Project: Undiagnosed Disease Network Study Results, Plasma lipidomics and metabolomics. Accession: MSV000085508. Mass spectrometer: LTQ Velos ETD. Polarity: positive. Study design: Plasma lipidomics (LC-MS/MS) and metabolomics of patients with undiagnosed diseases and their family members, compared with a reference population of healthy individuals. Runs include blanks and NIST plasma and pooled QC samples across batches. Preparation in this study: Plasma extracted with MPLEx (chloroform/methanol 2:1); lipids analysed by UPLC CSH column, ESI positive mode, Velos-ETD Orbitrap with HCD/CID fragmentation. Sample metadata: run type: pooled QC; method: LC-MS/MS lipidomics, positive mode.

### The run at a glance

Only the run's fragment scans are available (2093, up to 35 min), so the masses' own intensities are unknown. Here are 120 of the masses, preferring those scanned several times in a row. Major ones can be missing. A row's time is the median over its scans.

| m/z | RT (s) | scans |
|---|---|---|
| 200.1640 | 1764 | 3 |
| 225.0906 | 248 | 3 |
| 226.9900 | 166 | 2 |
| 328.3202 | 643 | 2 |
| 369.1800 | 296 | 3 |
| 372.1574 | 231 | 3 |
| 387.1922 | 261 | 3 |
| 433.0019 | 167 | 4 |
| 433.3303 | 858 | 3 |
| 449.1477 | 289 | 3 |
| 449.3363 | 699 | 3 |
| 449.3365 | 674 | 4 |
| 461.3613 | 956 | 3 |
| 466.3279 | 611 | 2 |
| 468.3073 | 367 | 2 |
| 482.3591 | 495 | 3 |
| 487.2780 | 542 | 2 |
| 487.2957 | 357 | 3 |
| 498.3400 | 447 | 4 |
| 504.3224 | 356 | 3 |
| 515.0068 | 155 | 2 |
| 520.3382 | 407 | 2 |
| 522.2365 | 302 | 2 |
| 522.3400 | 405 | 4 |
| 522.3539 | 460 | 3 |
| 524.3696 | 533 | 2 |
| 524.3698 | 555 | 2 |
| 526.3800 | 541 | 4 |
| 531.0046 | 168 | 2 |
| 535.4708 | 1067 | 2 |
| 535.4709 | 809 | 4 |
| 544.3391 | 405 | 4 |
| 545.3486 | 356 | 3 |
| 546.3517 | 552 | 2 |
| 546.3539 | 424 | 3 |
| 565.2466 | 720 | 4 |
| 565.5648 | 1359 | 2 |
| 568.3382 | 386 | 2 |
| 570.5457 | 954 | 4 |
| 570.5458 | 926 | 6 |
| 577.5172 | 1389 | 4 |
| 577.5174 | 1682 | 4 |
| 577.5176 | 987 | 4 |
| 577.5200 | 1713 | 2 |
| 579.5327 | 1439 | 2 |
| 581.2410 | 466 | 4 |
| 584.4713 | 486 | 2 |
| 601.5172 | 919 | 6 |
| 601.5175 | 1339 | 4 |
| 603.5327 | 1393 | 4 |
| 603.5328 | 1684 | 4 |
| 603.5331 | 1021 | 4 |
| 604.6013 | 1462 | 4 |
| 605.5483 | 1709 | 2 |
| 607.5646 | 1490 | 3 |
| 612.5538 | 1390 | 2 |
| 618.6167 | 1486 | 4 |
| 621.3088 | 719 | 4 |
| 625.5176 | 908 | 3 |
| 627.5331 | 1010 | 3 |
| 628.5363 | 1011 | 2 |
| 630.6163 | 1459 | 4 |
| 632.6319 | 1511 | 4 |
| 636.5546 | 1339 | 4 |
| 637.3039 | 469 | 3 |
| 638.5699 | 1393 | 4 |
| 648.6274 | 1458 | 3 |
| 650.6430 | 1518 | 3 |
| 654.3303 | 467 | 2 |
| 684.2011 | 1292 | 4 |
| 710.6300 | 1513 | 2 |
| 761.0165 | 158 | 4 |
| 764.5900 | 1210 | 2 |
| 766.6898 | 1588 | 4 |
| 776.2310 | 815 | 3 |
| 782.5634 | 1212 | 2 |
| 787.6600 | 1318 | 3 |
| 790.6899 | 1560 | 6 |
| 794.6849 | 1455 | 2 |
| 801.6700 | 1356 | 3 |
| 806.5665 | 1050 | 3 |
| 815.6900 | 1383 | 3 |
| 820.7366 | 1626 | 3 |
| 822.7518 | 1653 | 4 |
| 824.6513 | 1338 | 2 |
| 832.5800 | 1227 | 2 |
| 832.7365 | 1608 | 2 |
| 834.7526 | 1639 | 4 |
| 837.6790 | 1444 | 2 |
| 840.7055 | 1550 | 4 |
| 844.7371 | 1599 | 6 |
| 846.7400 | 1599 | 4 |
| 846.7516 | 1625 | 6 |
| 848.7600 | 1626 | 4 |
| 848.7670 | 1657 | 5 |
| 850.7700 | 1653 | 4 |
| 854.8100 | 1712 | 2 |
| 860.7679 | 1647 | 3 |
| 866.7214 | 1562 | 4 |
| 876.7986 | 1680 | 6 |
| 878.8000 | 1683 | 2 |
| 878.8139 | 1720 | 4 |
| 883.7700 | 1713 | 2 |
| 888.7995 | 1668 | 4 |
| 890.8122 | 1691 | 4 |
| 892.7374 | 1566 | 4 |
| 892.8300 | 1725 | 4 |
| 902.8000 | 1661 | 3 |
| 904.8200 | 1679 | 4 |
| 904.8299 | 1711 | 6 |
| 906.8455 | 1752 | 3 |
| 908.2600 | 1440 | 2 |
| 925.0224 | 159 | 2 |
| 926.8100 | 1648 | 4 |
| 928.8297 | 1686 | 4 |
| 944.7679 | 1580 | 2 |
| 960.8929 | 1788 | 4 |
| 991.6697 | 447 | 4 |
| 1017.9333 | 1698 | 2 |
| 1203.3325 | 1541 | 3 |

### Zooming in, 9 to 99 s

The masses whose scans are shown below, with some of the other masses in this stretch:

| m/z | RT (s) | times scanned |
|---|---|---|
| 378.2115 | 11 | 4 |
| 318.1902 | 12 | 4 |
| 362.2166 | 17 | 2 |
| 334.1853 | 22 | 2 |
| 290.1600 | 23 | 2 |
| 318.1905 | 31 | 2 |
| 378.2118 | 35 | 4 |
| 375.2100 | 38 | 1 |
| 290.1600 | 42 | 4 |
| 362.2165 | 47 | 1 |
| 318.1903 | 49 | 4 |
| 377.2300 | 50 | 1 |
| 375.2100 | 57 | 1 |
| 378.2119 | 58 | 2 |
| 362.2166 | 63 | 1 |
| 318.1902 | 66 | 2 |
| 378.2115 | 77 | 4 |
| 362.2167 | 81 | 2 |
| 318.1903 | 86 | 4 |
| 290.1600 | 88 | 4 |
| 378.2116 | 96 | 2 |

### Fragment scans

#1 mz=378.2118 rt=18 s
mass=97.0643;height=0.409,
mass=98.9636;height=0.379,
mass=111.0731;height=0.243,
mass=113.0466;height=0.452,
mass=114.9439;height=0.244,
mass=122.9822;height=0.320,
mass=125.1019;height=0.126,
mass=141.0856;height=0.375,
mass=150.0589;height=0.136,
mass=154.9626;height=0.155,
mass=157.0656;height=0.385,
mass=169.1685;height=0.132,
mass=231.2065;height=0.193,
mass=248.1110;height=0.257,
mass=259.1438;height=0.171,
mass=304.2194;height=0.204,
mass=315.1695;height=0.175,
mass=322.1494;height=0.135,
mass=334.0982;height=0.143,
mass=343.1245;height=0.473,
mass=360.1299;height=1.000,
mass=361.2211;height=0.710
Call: Precursor loses C4H8 to 322.1494. Fragments with one fitting formula: 97.0643 C6H9O+. No confident formula. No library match.

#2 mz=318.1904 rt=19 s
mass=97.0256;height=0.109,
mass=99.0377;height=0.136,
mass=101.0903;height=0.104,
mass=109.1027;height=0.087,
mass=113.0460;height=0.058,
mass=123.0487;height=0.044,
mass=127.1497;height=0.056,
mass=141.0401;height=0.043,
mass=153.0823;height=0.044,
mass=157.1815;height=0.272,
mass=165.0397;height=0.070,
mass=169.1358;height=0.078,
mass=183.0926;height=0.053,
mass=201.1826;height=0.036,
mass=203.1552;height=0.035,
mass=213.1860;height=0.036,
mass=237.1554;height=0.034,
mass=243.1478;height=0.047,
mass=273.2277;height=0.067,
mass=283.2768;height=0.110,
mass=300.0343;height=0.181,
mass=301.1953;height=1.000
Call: The ion is C15H28NO6+. This scan alone may not settle the call. Some main peaks are unassigned, so the spectrum may be mixed.

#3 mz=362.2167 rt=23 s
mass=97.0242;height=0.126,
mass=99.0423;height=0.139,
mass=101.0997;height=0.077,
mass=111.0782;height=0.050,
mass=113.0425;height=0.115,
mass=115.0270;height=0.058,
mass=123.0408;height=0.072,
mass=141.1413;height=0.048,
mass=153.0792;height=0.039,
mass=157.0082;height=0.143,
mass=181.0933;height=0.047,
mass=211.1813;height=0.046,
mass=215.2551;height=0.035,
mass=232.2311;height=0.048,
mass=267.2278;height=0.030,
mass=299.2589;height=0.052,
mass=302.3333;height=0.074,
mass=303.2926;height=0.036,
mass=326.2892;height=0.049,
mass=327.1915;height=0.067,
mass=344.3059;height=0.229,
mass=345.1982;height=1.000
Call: The ion is C17H32NO7+. This scan alone may not settle the call. Some main peaks are unassigned, so the spectrum may be mixed.

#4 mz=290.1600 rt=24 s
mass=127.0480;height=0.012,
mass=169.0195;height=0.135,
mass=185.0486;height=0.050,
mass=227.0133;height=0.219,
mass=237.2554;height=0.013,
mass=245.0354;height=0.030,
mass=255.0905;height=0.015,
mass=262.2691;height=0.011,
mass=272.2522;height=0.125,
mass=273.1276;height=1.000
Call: The ion is C13H24NO6+. This scan alone may not settle the call. Some main peaks are unassigned, so the spectrum may be mixed.

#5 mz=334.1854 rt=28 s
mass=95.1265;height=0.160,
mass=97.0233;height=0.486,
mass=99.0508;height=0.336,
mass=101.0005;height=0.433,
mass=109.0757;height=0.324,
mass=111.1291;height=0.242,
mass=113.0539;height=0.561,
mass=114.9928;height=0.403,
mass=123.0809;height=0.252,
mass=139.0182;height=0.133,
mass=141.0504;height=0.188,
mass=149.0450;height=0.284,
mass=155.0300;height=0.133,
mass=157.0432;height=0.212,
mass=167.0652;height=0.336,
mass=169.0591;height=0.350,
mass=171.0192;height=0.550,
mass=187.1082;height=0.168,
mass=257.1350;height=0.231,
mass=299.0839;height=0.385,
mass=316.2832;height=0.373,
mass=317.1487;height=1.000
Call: Fragments with one fitting formula: 123.0809 C8H11O+, 109.0757 C6H9N2+. No confident formula. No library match.

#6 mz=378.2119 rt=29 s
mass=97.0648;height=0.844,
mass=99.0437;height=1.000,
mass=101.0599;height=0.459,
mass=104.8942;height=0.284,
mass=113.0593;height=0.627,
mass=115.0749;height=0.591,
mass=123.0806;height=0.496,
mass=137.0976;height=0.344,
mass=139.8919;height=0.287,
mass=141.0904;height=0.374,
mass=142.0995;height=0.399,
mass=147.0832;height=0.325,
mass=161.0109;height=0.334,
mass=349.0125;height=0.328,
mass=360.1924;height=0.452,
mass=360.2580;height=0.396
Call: Tentative composition C17H32NO8+. This scan alone may not settle the call.
Peak assignments:
- 97.0648 = C6H9O+
- 99.0437 = C5H7O2+
- 101.0599 = C5H9O2+
- 113.0593 = C6H9O2+
- 115.0749 = C6H11O2+
- 123.0806 = C8H11O+
- 141.0904 = C8H13O2+

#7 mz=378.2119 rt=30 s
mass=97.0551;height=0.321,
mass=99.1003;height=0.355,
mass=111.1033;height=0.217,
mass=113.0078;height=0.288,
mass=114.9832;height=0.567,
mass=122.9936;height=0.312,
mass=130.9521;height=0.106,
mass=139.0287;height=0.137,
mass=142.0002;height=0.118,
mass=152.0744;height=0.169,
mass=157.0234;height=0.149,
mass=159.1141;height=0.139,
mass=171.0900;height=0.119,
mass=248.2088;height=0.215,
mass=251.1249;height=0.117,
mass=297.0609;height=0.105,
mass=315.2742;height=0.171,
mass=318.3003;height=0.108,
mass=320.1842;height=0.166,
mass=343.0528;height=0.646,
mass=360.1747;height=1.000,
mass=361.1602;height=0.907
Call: Tentative composition C17H32NO8+. This scan alone may not settle the call. Some main peaks are unassigned, so the spectrum may be mixed.

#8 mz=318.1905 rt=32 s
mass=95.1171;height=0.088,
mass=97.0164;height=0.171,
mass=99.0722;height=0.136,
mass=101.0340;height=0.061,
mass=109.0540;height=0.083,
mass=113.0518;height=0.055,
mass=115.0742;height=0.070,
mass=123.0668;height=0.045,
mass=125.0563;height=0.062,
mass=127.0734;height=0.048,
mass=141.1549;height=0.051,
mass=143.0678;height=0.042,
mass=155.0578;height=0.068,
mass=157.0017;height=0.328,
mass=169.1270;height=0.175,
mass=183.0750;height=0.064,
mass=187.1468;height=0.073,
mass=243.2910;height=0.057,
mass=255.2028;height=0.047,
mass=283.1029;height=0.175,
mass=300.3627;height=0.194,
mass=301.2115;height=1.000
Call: The ion is C15H28NO6+. This scan alone may not settle the call. Some main peaks are unassigned, so the spectrum may be mixed.

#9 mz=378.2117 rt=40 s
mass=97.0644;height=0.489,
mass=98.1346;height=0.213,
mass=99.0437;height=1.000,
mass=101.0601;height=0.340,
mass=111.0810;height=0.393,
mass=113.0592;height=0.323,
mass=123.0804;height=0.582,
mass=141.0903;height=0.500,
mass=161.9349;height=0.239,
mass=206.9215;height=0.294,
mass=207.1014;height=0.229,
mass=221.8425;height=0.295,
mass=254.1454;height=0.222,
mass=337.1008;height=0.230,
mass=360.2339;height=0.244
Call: Tentative composition C17H32NO8+. This scan alone may not settle the call.
Peak assignments:
- 97.0644 = C6H9O+
- 99.0437 = C5H7O2+
- 101.0601 = C5H9O2+
- 111.0810 = C7H11O+
- 113.0592 = C6H9O2+
- 123.0804 = C8H11O+
- 141.0903 = C8H13O2+
- 207.1014 = C12H15O3+

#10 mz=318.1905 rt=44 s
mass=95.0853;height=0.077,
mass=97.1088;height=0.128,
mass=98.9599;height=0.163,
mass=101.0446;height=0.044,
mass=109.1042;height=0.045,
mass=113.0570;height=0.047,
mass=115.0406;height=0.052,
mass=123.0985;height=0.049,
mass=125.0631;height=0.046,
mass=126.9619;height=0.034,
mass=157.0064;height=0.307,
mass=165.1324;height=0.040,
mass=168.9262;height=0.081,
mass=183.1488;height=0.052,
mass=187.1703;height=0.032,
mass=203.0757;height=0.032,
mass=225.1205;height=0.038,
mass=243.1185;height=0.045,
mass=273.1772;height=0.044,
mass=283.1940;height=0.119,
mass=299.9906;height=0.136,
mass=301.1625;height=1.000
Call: Tentative composition C15H28NO6+. This scan alone may not settle the call.

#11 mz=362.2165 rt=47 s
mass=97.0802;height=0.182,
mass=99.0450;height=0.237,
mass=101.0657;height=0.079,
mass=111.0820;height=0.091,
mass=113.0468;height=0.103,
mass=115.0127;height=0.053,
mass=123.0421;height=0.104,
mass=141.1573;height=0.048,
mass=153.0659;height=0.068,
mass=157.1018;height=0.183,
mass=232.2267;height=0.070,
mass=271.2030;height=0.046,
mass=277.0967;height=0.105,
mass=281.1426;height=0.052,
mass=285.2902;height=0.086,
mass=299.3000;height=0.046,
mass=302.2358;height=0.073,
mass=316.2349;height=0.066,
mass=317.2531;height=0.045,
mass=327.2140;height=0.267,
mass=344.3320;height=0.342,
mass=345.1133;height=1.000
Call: The ion is C17H32NO7+. This scan alone may not settle the call. Some main peaks are unassigned, so the spectrum may be mixed.

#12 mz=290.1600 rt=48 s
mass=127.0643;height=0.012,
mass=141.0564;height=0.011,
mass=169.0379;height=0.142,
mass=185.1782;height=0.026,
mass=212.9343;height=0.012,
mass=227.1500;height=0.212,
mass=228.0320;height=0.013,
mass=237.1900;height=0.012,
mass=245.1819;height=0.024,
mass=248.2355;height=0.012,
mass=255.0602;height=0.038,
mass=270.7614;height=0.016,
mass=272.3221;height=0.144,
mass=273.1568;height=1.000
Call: The ion is C13H24NO6+. This scan alone may not settle the call.

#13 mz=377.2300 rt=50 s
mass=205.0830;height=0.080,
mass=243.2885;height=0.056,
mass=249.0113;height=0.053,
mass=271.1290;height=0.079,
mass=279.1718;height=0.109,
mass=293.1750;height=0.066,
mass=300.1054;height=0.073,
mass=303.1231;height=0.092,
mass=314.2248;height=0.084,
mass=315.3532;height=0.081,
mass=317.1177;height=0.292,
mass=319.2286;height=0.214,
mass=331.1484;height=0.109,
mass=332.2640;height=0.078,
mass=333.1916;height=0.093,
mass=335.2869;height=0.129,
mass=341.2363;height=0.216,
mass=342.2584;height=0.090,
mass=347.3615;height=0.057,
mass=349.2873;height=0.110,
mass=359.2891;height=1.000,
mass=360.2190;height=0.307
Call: Tentative composition C22H33O5+. This scan alone may not settle the call. Some main peaks are unassigned, so the spectrum may be mixed.

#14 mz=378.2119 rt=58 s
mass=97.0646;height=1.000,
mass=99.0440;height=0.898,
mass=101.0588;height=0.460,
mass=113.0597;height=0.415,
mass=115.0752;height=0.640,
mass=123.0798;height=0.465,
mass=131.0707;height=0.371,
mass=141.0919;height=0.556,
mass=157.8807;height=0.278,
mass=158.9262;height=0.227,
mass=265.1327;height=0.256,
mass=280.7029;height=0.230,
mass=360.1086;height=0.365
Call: Likely formula C17H28O8 ([M+NH4]+, ion C17H32NO8+). This scan alone may not settle the call.
Peak assignments:
- 97.0646 = C6H9O+
- 99.0440 = C5H7O2+
- 101.0588 = C5H9O2+
- 113.0597 = C6H9O2+
- 115.0752 = C6H11O2+
- 123.0798 = C8H11O+
- 131.0707 = C6H11O3+
- 141.0919 = C8H13O2+
Chance of each structure for C17H28O8 [M+NH4]+:
- C(OCC(COCC1CO1)(COCC1CO1)COCC1CO1)C1CO1: 0.27
- CCC(=O)OCC(COC(=O)CC)(COC(=O)CC)COC(=O)CC: 0.04
- not listed: 0.69

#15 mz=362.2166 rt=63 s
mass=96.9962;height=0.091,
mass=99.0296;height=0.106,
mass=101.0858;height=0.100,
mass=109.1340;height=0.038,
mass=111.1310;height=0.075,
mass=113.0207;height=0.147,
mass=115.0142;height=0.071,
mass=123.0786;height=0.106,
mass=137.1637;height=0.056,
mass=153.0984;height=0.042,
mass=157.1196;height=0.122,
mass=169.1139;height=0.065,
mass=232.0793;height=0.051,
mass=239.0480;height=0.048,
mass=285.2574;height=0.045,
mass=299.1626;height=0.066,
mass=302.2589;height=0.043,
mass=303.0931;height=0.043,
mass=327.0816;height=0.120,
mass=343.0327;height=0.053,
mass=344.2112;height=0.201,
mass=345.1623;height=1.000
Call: The ion is C17H32NO7+. This scan alone may not settle the call. Some main peaks are unassigned, so the spectrum may be mixed.

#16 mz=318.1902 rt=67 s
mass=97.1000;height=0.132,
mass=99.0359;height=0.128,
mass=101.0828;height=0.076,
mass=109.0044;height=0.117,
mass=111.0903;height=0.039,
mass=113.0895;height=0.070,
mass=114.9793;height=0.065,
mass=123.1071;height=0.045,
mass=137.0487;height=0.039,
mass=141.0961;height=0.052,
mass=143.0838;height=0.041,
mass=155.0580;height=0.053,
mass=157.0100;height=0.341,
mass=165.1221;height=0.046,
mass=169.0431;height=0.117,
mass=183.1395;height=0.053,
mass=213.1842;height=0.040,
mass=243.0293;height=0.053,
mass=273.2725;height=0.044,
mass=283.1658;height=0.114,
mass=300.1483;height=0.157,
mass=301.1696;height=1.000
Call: The ion is C15H28NO6+. This scan alone may not settle the call. Some main peaks are unassigned, so the spectrum may be mixed.

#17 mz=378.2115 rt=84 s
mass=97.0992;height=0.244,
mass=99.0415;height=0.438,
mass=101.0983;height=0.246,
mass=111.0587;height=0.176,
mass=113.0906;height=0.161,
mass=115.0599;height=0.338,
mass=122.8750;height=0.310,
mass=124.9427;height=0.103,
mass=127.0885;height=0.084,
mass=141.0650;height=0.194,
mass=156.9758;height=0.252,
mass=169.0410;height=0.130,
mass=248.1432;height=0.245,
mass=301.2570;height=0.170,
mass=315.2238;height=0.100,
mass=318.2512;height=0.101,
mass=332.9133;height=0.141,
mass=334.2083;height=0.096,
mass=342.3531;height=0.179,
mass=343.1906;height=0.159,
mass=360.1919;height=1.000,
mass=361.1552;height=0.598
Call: Tentative composition C17H32NO8+. This scan alone may not settle the call. Some main peaks are unassigned, so the spectrum may be mixed.

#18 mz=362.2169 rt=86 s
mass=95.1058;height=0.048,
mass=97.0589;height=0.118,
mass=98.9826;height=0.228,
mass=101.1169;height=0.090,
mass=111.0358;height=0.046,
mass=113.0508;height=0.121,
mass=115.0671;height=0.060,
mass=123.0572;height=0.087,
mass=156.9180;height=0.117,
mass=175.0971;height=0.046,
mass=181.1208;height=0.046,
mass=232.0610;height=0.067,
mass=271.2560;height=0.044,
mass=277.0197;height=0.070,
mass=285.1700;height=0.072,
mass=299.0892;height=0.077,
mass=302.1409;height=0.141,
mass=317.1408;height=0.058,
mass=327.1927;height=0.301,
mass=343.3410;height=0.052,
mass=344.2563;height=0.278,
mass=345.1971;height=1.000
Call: Tentative composition C17H32NO7+. This scan alone may not settle the call. Some main peaks are unassigned, so the spectrum may be mixed.

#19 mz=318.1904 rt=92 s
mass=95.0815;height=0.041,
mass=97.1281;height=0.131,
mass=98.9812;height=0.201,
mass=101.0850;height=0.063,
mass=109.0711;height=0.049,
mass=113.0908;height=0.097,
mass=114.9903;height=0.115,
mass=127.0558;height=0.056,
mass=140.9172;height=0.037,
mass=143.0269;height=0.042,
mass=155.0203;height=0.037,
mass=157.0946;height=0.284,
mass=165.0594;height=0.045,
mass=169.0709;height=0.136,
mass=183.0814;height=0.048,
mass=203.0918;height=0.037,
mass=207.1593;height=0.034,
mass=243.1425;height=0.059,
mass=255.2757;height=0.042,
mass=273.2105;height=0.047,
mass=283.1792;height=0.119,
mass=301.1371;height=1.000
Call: The ion is C15H28NO6+. This scan alone may not settle the call. Some main peaks are unassigned, so the spectrum may be mixed.

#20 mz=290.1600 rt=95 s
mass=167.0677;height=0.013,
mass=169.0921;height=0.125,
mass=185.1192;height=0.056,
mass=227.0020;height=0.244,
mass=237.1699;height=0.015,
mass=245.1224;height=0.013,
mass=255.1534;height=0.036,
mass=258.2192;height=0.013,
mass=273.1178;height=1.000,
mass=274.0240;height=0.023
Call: Tentative composition C13H24NO6+. This scan alone may not settle the call. Some main peaks are unassigned, so the spectrum may be mixed.

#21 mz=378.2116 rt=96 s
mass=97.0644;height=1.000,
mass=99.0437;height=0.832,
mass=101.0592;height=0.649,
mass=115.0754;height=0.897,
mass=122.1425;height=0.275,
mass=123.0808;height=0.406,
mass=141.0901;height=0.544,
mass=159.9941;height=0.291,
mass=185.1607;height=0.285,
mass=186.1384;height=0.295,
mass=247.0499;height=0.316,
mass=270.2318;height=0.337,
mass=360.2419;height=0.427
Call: Tentative composition C17H32NO8+. This scan alone may not settle the call.
Peak assignments:
- 97.0644 = C6H9O+
- 99.0437 = C5H7O2+
- 101.0592 = C5H9O2+
- 115.0754 = C6H11O2+
- 123.0808 = C8H11O+
- 141.0901 = C8H13O2+

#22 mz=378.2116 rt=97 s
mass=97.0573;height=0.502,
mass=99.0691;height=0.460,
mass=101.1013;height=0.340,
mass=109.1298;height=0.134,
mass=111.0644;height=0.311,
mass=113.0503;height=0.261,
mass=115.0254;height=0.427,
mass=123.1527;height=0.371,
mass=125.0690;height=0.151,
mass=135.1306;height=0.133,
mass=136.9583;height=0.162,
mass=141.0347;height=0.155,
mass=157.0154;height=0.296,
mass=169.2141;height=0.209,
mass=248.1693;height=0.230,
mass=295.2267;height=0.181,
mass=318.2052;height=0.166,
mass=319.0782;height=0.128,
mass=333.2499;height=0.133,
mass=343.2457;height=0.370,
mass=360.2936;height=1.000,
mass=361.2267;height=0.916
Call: Tentative composition C17H32NO8+. This scan alone may not settle the call. Some main peaks are unassigned, so the spectrum may be mixed.

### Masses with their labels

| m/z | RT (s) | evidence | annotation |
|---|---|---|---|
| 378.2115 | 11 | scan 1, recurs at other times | unassigned (perhaps background, or a peak's tail) |
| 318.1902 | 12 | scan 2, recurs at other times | probably C15H28NO6+ (the spectrum may be mixed) (perhaps background, or a peak's tail) |
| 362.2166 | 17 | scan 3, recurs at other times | probably C17H32NO7+ (the spectrum may be mixed) (perhaps background, or a peak's tail) |
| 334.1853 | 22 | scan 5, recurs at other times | unassigned (perhaps background, or a peak's tail) |
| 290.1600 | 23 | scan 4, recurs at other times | probably C13H24NO6+ (the spectrum may be mixed) (perhaps background, or a peak's tail) |
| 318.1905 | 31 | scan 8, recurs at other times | probably C15H28NO6+ (the spectrum may be mixed) (perhaps background, or a peak's tail) |
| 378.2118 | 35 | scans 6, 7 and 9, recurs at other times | tentatively C17H32NO8+ (perhaps background, or a peak's tail) |
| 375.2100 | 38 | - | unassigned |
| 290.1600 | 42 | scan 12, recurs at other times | probably C13H24NO6+ (perhaps background, or a peak's tail) |
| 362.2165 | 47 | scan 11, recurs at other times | probably C17H32NO7+ (the spectrum may be mixed) (perhaps background, or a peak's tail) |
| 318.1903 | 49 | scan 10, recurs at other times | tentatively C15H28NO6+ (perhaps background, or a peak's tail) |
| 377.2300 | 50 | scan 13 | tentatively C22H33O5+ (the spectrum may be mixed) |
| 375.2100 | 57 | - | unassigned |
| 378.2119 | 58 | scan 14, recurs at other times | probably C17H28O8 [M+NH4]+ (perhaps background, or a peak's tail) |
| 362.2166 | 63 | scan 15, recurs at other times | probably C17H32NO7+ (the spectrum may be mixed) (perhaps background, or a peak's tail) |
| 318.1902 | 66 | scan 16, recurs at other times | probably C15H28NO6+ (the spectrum may be mixed) (perhaps background, or a peak's tail) |
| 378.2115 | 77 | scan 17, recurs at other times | tentatively C17H32NO8+ (the spectrum may be mixed) (perhaps background, or a peak's tail) |
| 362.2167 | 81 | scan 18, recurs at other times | tentatively C17H32NO7+ (the spectrum may be mixed) (perhaps background, or a peak's tail) |
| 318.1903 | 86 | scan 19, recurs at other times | probably C15H28NO6+ (the spectrum may be mixed) (perhaps background, or a peak's tail) |
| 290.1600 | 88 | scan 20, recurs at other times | tentatively C13H24NO6+ (the spectrum may be mixed) (perhaps background, or a peak's tail) |
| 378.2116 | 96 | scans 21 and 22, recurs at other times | tentatively C17H32NO8+ (perhaps background, or a peak's tail) |